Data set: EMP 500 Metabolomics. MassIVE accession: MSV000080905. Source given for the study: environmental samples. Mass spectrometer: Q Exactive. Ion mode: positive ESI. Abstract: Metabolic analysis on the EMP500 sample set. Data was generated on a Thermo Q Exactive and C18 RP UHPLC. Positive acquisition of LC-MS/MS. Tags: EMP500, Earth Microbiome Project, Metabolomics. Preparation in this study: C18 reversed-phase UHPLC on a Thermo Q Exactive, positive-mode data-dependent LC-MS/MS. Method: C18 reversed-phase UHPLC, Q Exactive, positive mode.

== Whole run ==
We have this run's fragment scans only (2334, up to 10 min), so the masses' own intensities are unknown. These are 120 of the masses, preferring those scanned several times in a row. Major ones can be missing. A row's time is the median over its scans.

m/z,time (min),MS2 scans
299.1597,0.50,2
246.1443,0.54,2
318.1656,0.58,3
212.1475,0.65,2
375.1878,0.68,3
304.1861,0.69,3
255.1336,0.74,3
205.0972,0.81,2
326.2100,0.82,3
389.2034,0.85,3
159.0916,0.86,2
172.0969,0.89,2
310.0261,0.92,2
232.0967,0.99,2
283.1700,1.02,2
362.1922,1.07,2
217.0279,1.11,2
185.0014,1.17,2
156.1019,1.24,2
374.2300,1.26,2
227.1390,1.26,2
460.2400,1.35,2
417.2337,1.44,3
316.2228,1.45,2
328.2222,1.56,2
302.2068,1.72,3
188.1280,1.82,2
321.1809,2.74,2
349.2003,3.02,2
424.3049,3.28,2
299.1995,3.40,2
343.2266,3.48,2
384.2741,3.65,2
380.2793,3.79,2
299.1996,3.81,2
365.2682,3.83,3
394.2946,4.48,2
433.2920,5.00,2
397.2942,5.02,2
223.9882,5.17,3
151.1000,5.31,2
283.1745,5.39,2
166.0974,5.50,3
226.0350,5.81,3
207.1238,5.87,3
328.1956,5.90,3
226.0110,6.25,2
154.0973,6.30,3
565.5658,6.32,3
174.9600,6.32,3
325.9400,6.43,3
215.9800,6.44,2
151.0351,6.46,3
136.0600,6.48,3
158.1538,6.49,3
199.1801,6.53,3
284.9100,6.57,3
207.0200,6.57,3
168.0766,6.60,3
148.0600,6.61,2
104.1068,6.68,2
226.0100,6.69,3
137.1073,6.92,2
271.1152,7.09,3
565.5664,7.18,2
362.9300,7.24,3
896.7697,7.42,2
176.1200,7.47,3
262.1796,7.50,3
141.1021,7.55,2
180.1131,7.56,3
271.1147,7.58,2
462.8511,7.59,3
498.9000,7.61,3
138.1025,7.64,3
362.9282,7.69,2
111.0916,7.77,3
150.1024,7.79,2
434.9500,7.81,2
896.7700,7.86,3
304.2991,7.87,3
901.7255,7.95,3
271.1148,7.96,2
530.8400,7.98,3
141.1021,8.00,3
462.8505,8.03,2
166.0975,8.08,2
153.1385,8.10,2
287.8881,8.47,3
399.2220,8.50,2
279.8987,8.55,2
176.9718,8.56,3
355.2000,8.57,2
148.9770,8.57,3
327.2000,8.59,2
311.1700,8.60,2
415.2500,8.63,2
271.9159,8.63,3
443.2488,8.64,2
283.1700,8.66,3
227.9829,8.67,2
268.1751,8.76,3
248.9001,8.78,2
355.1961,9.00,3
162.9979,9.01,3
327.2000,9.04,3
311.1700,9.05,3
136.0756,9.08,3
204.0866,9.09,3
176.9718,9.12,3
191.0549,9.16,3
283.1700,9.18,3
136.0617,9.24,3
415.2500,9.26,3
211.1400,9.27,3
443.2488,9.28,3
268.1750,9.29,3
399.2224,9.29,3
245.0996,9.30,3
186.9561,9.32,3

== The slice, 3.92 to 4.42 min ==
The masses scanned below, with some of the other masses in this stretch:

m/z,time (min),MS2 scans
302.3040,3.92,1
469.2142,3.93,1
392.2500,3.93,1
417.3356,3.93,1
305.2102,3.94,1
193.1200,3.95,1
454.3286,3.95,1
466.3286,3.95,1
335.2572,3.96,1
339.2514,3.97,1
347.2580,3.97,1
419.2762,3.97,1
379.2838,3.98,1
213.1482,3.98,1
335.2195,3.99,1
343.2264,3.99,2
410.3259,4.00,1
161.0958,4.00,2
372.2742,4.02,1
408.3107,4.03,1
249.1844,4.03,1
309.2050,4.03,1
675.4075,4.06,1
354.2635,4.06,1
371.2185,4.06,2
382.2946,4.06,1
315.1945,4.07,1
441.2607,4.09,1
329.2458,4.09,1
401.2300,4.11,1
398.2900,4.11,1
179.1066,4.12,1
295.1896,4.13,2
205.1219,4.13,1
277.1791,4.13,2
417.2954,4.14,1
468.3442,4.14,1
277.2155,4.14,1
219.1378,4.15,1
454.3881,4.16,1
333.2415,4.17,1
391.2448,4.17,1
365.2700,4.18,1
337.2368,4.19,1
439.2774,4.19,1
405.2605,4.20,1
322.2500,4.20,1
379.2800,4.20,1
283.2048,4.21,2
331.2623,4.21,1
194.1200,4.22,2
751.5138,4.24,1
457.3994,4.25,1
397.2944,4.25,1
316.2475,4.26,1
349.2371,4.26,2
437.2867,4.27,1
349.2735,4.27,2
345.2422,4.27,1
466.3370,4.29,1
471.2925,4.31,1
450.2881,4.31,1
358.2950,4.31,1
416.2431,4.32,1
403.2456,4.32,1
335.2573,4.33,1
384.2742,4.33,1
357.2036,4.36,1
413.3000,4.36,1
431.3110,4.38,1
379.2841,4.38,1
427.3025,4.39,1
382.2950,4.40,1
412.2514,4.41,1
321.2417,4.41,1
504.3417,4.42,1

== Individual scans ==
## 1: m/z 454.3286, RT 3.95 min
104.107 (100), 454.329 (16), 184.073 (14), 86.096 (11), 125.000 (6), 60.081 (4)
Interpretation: Probably LPC O-14:0, C22H48NO6P, as [M+H]+.
Peak formulas, by exact mass: 86.096: C5H12N+; 104.107: C5H14NO+; 125.000: C2H6O4P+; 184.073: C5H15NO4P+; 454.329: C22H49NO6P+ (precursor)

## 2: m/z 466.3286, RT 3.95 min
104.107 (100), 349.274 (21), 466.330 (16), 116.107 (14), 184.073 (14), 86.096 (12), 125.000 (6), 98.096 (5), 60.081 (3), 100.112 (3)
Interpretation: Tentatively the lipid LPC O-15:1 (C23H48NO6P, [M+H]+).
Peak formulas, by exact mass: 86.096: C5H12N+; 98.096: C6H12N+; 104.107: C5H14NO+; 116.107: C6H14NO+; 125.000: C2H6O4P+; 184.073: C5H15NO4P+; 349.274: C22H37O3+; 466.330: C23H49NO6P+ (precursor)

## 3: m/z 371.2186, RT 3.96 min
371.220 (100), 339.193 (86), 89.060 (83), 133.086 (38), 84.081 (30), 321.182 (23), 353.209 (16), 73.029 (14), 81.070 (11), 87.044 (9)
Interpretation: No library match. Candidate ion formulas, none certain: C18H31N2O6+ 0.55. The first would be C18H30N2O6 as [M+H]+. If C18H31N2O6+: fragment formulas: 353.209 C18H29N2O5+, 339.193 C17H27N2O5+, 321.182 C17H25N2O4+, 133.086 C6H13O3+, 89.060 C4H9O2+, 87.044 C4H7O2+, 84.081 C5H10N+, 81.070 C6H9+, 73.029 C3H5O2+. Losses from the precursor: H2O to 353.209, CH4O to 339.193.

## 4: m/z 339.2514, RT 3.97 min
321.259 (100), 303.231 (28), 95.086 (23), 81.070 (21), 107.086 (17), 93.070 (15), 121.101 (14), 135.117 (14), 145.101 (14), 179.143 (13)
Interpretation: Tentative composition C20H35O4+.
Peak formulas, by exact mass: 81.070: C6H9+; 93.070: C7H9+; 95.086: C7H11+; 107.086: C8H11+; 121.101: C9H13+; 135.117: C10H15+; 145.101: C11H13+; 179.143: C12H19O+ loss of C8H16O3; 303.231: C20H31O2+ loss of 2 H2O

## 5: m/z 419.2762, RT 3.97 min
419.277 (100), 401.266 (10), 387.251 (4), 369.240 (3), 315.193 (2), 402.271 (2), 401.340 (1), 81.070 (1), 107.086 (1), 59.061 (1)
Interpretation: C23H40NaO5+; most likely C23H40O5 as [M+Na]+. No structure assigned.
Peak formulas, by exact mass: 81.070: C6H9+; 107.086: C8H11+; 315.193: C18H28NaO3+ loss of C5H12O2; 387.251: C22H36NaO4+ loss of CH4O; 401.266: C23H38NaO4+ loss of H2O; 419.277: C23H40NaO5+ (precursor)

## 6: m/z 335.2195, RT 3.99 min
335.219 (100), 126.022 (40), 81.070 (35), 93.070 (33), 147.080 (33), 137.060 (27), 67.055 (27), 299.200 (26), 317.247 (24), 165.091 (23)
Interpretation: Tentative composition C18H32NaO4+. Another ion of the same compound would help confirm this.
Peak formulas, by exact mass: 67.055: C5H7+; 81.070: C6H9+; 93.070: C7H9+; 137.060: C8H9O2+; 147.080: C10H11O+; 165.091: C10H13O2+; 335.219: C18H32NaO4+ (precursor)

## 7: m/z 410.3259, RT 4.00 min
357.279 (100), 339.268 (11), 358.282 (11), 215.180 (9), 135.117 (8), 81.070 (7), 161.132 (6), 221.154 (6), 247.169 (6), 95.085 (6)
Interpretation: [M+NH4]+ of C24H40O4: ChenoDeoxyCholic acid, CC(CCC(=O)O)C1CCC2C3C(O)CC4CC(O)CCC4(C)C3CCC12C, or an isomer much like it. Class: Steroids and steroid derivatives.
Peak formulas, by exact mass: 81.070: C6H9+; 95.085: C7H11+; 135.117: C10H15+; 161.132: C12H17+; 215.180: C16H23+; 221.154: C14H21O2+ loss of C10H23NO2; 339.268: C24H35O+; 357.279: C24H37O2+ loss of 2 H2O + NH3

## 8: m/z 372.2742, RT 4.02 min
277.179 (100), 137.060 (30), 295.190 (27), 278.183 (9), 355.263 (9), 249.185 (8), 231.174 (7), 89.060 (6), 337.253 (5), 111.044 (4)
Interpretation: Tentative composition C20H38NO5+.
Peak formulas, by exact mass: 111.044: C6H7O2+; 137.060: C8H9O2+; 277.179: C17H25O3+; 295.190: C17H27O4+

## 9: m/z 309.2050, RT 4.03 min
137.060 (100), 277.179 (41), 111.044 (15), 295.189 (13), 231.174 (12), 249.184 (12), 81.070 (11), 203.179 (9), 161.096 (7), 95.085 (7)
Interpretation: C18H29O4+; most likely C18H28O4 as [M+H]+. No structure assigned.
Peak formulas, by exact mass: 81.070: C6H9+; 95.085: C7H11+; 111.044: C6H7O2+ loss of C12H22O2; 137.060: C8H9O2+ loss of C10H20O2; 161.096: C11H13O+ loss of C7H16O3; 203.179: C15H23+ loss of C3H6O4; 231.174: C16H23O+ loss of C2H6O3; 249.184: C16H25O2+ loss of C2H4O2; 277.179: C17H25O3+ loss of CH4O; 295.189: C17H27O4+ loss of CH2

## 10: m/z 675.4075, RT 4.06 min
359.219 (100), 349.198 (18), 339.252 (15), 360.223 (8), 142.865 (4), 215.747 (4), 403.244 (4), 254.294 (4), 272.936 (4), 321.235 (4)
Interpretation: Tentative composition C36H60NaO10+.
Peak formulas, by exact mass: 349.198: C18H30NaO5+; 359.219: C20H32NaO4+

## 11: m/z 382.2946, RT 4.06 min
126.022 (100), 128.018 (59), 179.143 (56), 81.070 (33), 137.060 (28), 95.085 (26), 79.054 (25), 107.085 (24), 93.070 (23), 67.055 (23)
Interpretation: C22H40NO4+; most likely C22H36O4 as [M+NH4]+. No structure assigned. A better scan would help confirm this.
Peak formulas, by exact mass: 67.055: C5H7+; 79.054: C6H7+; 81.070: C6H9+; 93.070: C7H9+; 95.085: C7H11+; 107.085: C8H11+; 137.060: C8H9O2+; 179.143: C12H19O+

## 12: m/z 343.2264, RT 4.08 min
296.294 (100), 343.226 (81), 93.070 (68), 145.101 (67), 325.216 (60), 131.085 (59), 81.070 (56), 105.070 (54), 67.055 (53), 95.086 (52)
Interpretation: [M+H-H2O]+ of C22H32O4, probably Iloprost, CC#CCC(C)C(O)C=CC1C(O)CC2CC(=CCCCC(=O)O)CC21.
Peak formulas, by exact mass: 67.055: C5H7+; 81.070: C6H9+; 93.070: C7H9+; 95.086: C7H11+; 105.070: C8H9+; 131.085: C10H11+; 145.101: C11H13+ loss of C11H18O3; 325.216: C22H29O2+ loss of H2O; 343.226: C22H31O3+ (precursor)
Chance of each structure for C22H32O4 [M+H-H2O]+: Iloprost, CC#CCC(C)C(O)C=CC1C(O)CC2CC(=CCCCC(=O)O)CC21: 0.78; something else: 0.22

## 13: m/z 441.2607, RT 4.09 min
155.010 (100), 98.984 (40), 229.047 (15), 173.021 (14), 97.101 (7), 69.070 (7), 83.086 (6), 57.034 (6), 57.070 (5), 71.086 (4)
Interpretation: Tentatively the lipid LPG O-14:1 (C20H41O8P, [M+H]+).
Peak formulas, by exact mass: 57.034: C3H5O+; 57.070: C4H9+; 69.070: C5H9+; 83.086: C6H11+; 97.101: C7H13+; 98.984: H4O4P+; 155.010: C3H8O5P+; 173.021: C3H10O6P+; 229.047: C6H14O7P+

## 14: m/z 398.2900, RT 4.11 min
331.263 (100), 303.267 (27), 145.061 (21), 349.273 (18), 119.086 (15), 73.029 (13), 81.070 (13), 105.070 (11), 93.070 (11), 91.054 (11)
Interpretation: C22H40NO5+; most likely C22H36O5 as [M+NH4]+. No structure assigned.

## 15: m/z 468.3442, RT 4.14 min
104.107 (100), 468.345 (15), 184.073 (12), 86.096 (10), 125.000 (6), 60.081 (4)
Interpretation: Probably LPC O-15:0, C23H50NO6P, as [M+H]+.
Peak formulas, by exact mass: 86.096: C5H12N+; 104.107: C5H14NO+; 125.000: C2H6O4P+; 184.073: C5H15NO4P+; 468.345: C23H51NO6P+ (precursor)

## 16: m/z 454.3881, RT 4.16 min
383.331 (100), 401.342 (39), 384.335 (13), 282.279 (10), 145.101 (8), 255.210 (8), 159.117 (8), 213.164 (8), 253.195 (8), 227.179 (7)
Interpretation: [M+NH4]+ of C27H48O4: 5beta-cholestane-3alpha,7alpha,12alpha,26-tetrol, CC(CO)CCCC(C)C1CCC2C3C(O)CC4CC(O)CCC4(C)C3CC(O)C12C, or an isomer much like it. Class: Steroids and steroid derivatives.
Peak formulas, by exact mass: 145.101: C11H13+; 159.117: C12H15+; 213.164: C16H21+; 227.179: C17H23+; 282.279: C18H36NO+ loss of C9H16O3; 383.331: C27H43O+; 401.342: C27H45O2+ loss of 2 H2O + NH3
Chance of each structure for C27H48O4 [M+NH4]+: 5beta-cholestane-3alpha,7alpha,12alpha,26-tetrol, CC(CO)CCCC(C)C1CCC2C3C(O)CC4CC(O)CCC4(C)C3CC(O)C12C: 0.42; 5beta-Cholestane-3alpha,7alpha,12alpha,23-tetrol, CC(C)CC(O)CC(C)C1CCC2C3C(O)CC4CC(O)CCC4(C)C3CC(O)C12C: 0.05; Cholestane-3,7,12,25-tetrol, CC(CCCC(C)(C)O)C1CCC2C3C(O)CC4CC(O)CCC4(C)C3CC(O)C12C: 0.04; 5alpha-Cholestane-3alpha,7alpha,16alpha,26-tetrol, CC(CO)CCCC(C)C1C(O)CC2C3C(O)CC4CC(O)CCC4(C)C3CCC21C: 0.04; 5beta-cholestane-3alpha,7alpha,12alpha,24-tetrol, CC(C)C(O)CCC(C)C1CCC2C3C(O)CC4CC(O)CCC4(C)C3CC(O)C12C: 0.03; something else: 0.42

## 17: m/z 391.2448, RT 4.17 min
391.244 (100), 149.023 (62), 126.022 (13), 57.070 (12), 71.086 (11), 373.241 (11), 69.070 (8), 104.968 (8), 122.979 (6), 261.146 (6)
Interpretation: Tentative composition C21H36NaO5+.
Peak formulas, by exact mass: 57.070: C4H9+; 69.070: C5H9+; 71.086: C5H11+; 149.023: C8H5O3+; 261.146: C14H22NaO3+ loss of C7H14O2; 391.244: C21H36NaO5+ (precursor)

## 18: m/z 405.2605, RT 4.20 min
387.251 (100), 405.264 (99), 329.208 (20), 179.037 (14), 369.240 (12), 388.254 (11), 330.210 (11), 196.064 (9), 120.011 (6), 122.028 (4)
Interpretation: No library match. No formula scored well. Losses from the precursor: H2O to 387.251, 2 H2O to 369.240.

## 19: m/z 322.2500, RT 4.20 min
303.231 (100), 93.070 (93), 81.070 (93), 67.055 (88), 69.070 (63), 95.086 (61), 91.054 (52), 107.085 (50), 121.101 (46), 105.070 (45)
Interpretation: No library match. Candidate ion formulas, none certain: C16H37NO3P+ 0.57. The first would be C16H36NO3P as [M+H]+. If C16H37NO3P+: assigned product ions: 121.101 C9H13+, 107.085 C8H11+, 105.070 C8H9+, 95.086 C7H11+, 93.070 C7H9+, 91.054 C7H7+, 81.070 C6H9+, 69.070 C5H9+, 67.055 C5H7+.

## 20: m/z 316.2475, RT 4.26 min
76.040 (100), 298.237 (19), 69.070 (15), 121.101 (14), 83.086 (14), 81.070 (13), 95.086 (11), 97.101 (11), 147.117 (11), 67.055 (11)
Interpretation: Level 3: related to the [M+H]+ ion of 3-hydroxytetradecanoyl glycine, CCCCCCCCCCCC(O)CC(=O)NCC(=O)O, with +CH2 (+14.0157 Da). That gives C17H33NO4 ([M+H]+). Likely change: one more CH2 (methylated form or homolog). The formula is firmer than the structure.
Peak formulas, by exact mass: 67.055: C5H7+; 69.070: C5H9+; 76.040: C2H6NO2+; 81.070: C6H9+; 83.086: C6H11+; 95.086: C7H11+; 97.101: C7H13+; 121.101: C9H13+; 298.237: C17H32NO3+ loss of H2O

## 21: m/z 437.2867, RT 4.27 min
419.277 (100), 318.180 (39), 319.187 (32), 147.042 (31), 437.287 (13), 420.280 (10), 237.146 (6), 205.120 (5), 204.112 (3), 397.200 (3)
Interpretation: Tentative composition C23H42NaO6+.
Peak formulas, by exact mass: 147.042: C7H8NaO2+; 205.120: C11H18NaO2+; 237.146: C12H22NaO3+; 319.187: C17H28NaO4+ loss of C6H14O2; 419.277: C23H40NaO5+ loss of H2O; 437.287: C23H42NaO6+ (precursor)

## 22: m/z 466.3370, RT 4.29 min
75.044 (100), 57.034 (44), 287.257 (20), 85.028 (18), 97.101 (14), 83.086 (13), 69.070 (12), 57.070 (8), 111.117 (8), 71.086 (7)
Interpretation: Tentative composition C23H48NO8+.
Peak formulas, by exact mass: 57.034: C3H5O+; 57.070: C4H9+; 69.070: C5H9+; 71.086: C5H11+; 75.044: C3H7O2+; 83.086: C6H11+; 85.028: C4H5O2+; 97.101: C7H13+; 111.117: C8H15+; 287.257: C17H35O3+ loss of C6H13NO5

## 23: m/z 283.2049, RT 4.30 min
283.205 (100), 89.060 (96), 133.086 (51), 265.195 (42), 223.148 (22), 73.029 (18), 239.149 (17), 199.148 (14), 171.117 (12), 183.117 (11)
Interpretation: The ion is C20H27O+.

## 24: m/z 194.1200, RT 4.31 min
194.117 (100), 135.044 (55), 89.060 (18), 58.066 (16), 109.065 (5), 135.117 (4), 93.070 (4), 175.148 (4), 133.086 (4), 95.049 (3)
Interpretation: C11H16NO2+; most likely C11H15NO2 as [M+H]+. No structure assigned.
Peak formulas, by exact mass: 58.066: C3H8N+ loss of C8H8O2; 93.070: C7H9+ loss of C4H7NO2; 95.049: C6H7O+ loss of C5H9NO; 109.065: C7H9O+ loss of C4H7NO; 135.044: C8H7O2+ loss of C3H9N; 135.117: C10H15+ loss of CHNO2; 194.117: C11H16NO2+ (precursor)
Chance of each structure for C11H15NO2 [M+H]+: Butyl 4-aminobenzoate, CCCCOC(=O)c1ccc(N)cc1: 0.20; pentyl pyridine-4-carboxylate, CCCCCOC(=O)c1ccncc1: 0.04; something else: 0.76

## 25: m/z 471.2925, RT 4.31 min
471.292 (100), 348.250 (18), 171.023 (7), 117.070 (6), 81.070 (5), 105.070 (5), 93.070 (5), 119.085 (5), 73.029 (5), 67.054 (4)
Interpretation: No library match. Candidate ion formulas, none certain: C23H44NaO8+ 0.22. Fragments with one fitting formula: 119.085 C9H11+, 117.070 C9H9+, 105.070 C8H9+, 93.070 C7H9+, 81.070 C6H9+, 73.029 C3H5O2+, 67.054 C5H7+.

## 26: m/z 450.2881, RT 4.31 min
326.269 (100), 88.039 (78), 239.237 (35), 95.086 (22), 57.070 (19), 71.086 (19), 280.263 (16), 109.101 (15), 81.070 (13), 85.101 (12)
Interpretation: C22H44NO6S+; most likely C22H43NO6S as [M+H]+. No structure assigned. Class: Carboxylic acids and derivatives.
Peak formulas, by exact mass: 57.070: C4H9+; 71.086: C5H11+; 81.070: C6H9+; 85.101: C6H13+; 88.039: C3H6NO2+; 95.086: C7H11+; 109.101: C8H13+; 239.237: C16H31O+; 280.263: C18H34NO+ loss of C4H10O5S; 326.269: C19H36NO3+ loss of C3H8O3S

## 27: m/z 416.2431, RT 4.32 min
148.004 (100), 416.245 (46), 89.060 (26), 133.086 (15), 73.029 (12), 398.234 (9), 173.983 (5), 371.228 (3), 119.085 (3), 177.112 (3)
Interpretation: Tentative composition C24H34NO5+. The call may need more than this one scan.
Peak formulas, by exact mass: 73.029: C3H5O2+; 398.234: C24H32NO4+ loss of H2O; 416.245: C24H34NO5+ (precursor)

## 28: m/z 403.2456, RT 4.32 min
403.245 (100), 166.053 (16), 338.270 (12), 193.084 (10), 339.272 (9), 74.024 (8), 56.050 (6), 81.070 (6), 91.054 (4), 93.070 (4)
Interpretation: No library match. No formula scored well. Fragments with one fitting formula: 93.070 C7H9+, 91.054 C7H7+, 81.070 C6H9+, 74.024 C2H4NO2+, 56.050 C3H6N+. Possible markers: 91.054 (benzyl or tropylium).

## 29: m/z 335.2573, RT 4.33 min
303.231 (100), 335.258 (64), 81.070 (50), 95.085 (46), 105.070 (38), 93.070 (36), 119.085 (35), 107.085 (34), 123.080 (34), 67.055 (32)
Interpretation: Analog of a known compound (CC1=C(CCC(C)CC(=O)O)C2(C)CCCC(C)(C)C2C(=O)C1); mass difference +14.0157, +CH2. Likely C21H34O3, observed as [M+H]+. The scaffold is a hypothesis.
Peak formulas, by exact mass: 81.070: C6H9+; 93.070: C7H9+; 95.085: C7H11+; 105.070: C8H9+; 107.085: C8H11+; 119.085: C9H11+; 123.080: C8H11O+; 303.231: C20H31O2+ loss of CH4O; 335.258: C21H35O3+ (precursor)

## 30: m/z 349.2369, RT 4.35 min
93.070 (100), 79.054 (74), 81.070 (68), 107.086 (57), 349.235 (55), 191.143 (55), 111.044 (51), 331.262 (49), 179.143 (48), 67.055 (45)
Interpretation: Tentative composition C19H34NaO4+.
Peak formulas, by exact mass: 67.055: C5H7+; 79.054: C6H7+; 81.070: C6H9+; 93.070: C7H9+; 107.086: C8H11+; 111.044: C6H7O2+; 179.143: C12H19O+ loss of C7H15NaO3; 191.143: C13H19O+; 349.235: C19H34NaO4+ (precursor)

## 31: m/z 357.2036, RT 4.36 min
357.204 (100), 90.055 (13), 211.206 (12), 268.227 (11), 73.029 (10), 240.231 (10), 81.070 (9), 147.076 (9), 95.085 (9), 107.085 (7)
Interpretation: C20H30NaO4+; most likely C20H30O4 as [M+Na]+. No structure assigned. A better scan would help confirm this.
Peak formulas, by exact mass: 73.029: C3H5O2+; 81.070: C6H9+; 95.085: C7H11+; 107.085: C8H11+; 211.206: C14H27O+ loss of C6H3NaO3; 357.204: C20H30NaO4+ (precursor)

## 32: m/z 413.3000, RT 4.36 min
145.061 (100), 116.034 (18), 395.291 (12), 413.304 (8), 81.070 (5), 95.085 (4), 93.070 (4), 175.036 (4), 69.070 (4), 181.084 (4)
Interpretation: The ion is C22H41N2O5+. Class: Carboxylic acids and derivatives. A better scan would help confirm this.
Peak formulas, by exact mass: 81.070: C6H9+; 93.070: C7H9+; 95.085: C7H11+; 116.034: C4H6NO3+; 145.061: C5H9N2O3+; 395.291: C22H39N2O4+ loss of H2O; 413.304: C22H41N2O5+ (precursor)

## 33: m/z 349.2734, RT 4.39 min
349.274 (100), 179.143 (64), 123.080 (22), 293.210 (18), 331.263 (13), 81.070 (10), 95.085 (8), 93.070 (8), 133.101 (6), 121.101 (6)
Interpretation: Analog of FA 18:3;O; mass difference +54.0470, +C4H6. That gives C22H36O3 ([M+H]+). Treat the relationship as a lead only.
Peak formulas, by exact mass: 81.070: C6H9+; 93.070: C7H9+; 95.085: C7H11+; 121.101: C9H13+; 133.101: C10H13+; 179.143: C12H19O+ loss of C10H18O2; 331.263: C22H35O2+ loss of H2O; 349.274: C22H37O3+ (precursor)

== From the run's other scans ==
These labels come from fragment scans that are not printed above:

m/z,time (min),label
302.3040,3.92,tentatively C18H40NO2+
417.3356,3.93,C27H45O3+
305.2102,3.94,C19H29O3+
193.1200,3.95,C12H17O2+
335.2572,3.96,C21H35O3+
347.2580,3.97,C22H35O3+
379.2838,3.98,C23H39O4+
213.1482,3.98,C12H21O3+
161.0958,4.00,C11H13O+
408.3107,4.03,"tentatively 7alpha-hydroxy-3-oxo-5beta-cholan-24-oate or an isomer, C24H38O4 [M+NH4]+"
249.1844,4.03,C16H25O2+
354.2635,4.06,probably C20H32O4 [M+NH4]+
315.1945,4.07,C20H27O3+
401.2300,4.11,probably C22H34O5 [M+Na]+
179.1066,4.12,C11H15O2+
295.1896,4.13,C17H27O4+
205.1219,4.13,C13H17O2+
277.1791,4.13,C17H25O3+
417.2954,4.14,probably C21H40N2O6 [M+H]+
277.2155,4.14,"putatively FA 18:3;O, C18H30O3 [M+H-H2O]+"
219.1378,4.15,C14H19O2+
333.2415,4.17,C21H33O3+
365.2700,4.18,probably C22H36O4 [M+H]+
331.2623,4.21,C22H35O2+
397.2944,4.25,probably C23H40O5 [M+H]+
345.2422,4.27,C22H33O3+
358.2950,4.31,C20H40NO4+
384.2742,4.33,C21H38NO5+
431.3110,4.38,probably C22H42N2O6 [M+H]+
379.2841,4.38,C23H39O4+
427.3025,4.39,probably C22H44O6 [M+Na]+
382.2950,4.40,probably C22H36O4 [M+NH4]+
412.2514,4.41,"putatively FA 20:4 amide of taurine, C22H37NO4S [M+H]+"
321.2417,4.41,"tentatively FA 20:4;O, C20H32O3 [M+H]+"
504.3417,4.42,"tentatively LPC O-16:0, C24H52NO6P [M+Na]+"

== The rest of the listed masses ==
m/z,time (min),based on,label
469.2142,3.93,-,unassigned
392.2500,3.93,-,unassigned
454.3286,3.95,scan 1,"likely LPC O-14:0, C22H48NO6P [M+H]+"
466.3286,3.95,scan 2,"tentatively LPC O-15:1, C23H48NO6P [M+H]+"
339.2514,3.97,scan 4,tentatively C20H35O4+
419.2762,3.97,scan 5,probably C23H40O5 [M+Na]+
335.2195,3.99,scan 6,tentatively C18H32NaO4+
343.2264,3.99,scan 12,"likely Iloprost, C22H32O4 [M+H-H2O]+"
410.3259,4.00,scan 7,"ChenoDeoxyCholic acid or an isomer, C24H40O4 [M+NH4]+"
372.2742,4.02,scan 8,tentatively C20H38NO5+
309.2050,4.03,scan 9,probably C18H28O4 [M+H]+
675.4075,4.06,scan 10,tentatively C36H60NaO10+
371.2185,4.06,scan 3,unassigned
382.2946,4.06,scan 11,probably C22H36O4 [M+NH4]+
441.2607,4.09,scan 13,"tentatively LPG O-14:1, C20H41O8P [M+H]+"
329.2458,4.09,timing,probably [M+H-2H2O]+ of the molecule that gives 382.2946 (C22H36O4)
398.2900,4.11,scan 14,probably C22H36O5 [M+NH4]+
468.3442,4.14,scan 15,"likely LPC O-15:0, C23H50NO6P [M+H]+"
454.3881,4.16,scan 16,"5beta-cholestane-3alpha,7alpha,12alpha,26-tetrol or an isomer, C27H48O4 [M+NH4]+"
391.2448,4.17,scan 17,tentatively C21H36NaO5+
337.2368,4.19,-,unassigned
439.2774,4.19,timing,probably [M+Na]+ of the molecule that gives 417.2954 (C21H40N2O6)
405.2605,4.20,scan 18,unassigned
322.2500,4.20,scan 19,unassigned
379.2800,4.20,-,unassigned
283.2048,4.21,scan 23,probably C20H27O+
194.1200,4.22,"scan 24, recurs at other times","probably C11H15NO2 [M+H]+ (perhaps background, or a peak's tail)"
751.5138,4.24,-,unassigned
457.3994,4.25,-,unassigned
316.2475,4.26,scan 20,probably C17H33NO4 [M+H]+
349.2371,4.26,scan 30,tentatively C19H34NaO4+
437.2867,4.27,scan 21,tentatively C23H42NaO6+
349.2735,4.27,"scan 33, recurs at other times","probably C22H36O3 [M+H]+ (perhaps background, or a peak's tail)"
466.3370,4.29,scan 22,tentatively C23H48NO8+
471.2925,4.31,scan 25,unassigned
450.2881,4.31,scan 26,probably C22H43NO6S [M+H]+
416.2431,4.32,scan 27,tentatively C24H34NO5+
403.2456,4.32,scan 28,unassigned
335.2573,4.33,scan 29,probably C21H34O3 [M+H]+
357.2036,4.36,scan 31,probably C20H30O4 [M+Na]+
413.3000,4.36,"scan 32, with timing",probably [M+H-H2O]+ of the molecule that gives 431.3110 (C22H42N2O6)

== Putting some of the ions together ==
- At 4.06 min, 2 masses probably come from one molecule, C22H36O4: 382.2946 [M+NH4]+ and 329.2458 [M+H-2H2O]+.
- At 4.14 min, 2 masses probably come from one molecule, C21H40N2O6: 417.2954 [M+H]+ and 439.2774 [M+Na]+.
- At 4.38 min, 2 masses probably come from one molecule, C22H42N2O6: 431.3110 [M+H]+ and 413.3000 [M+H-H2O]+.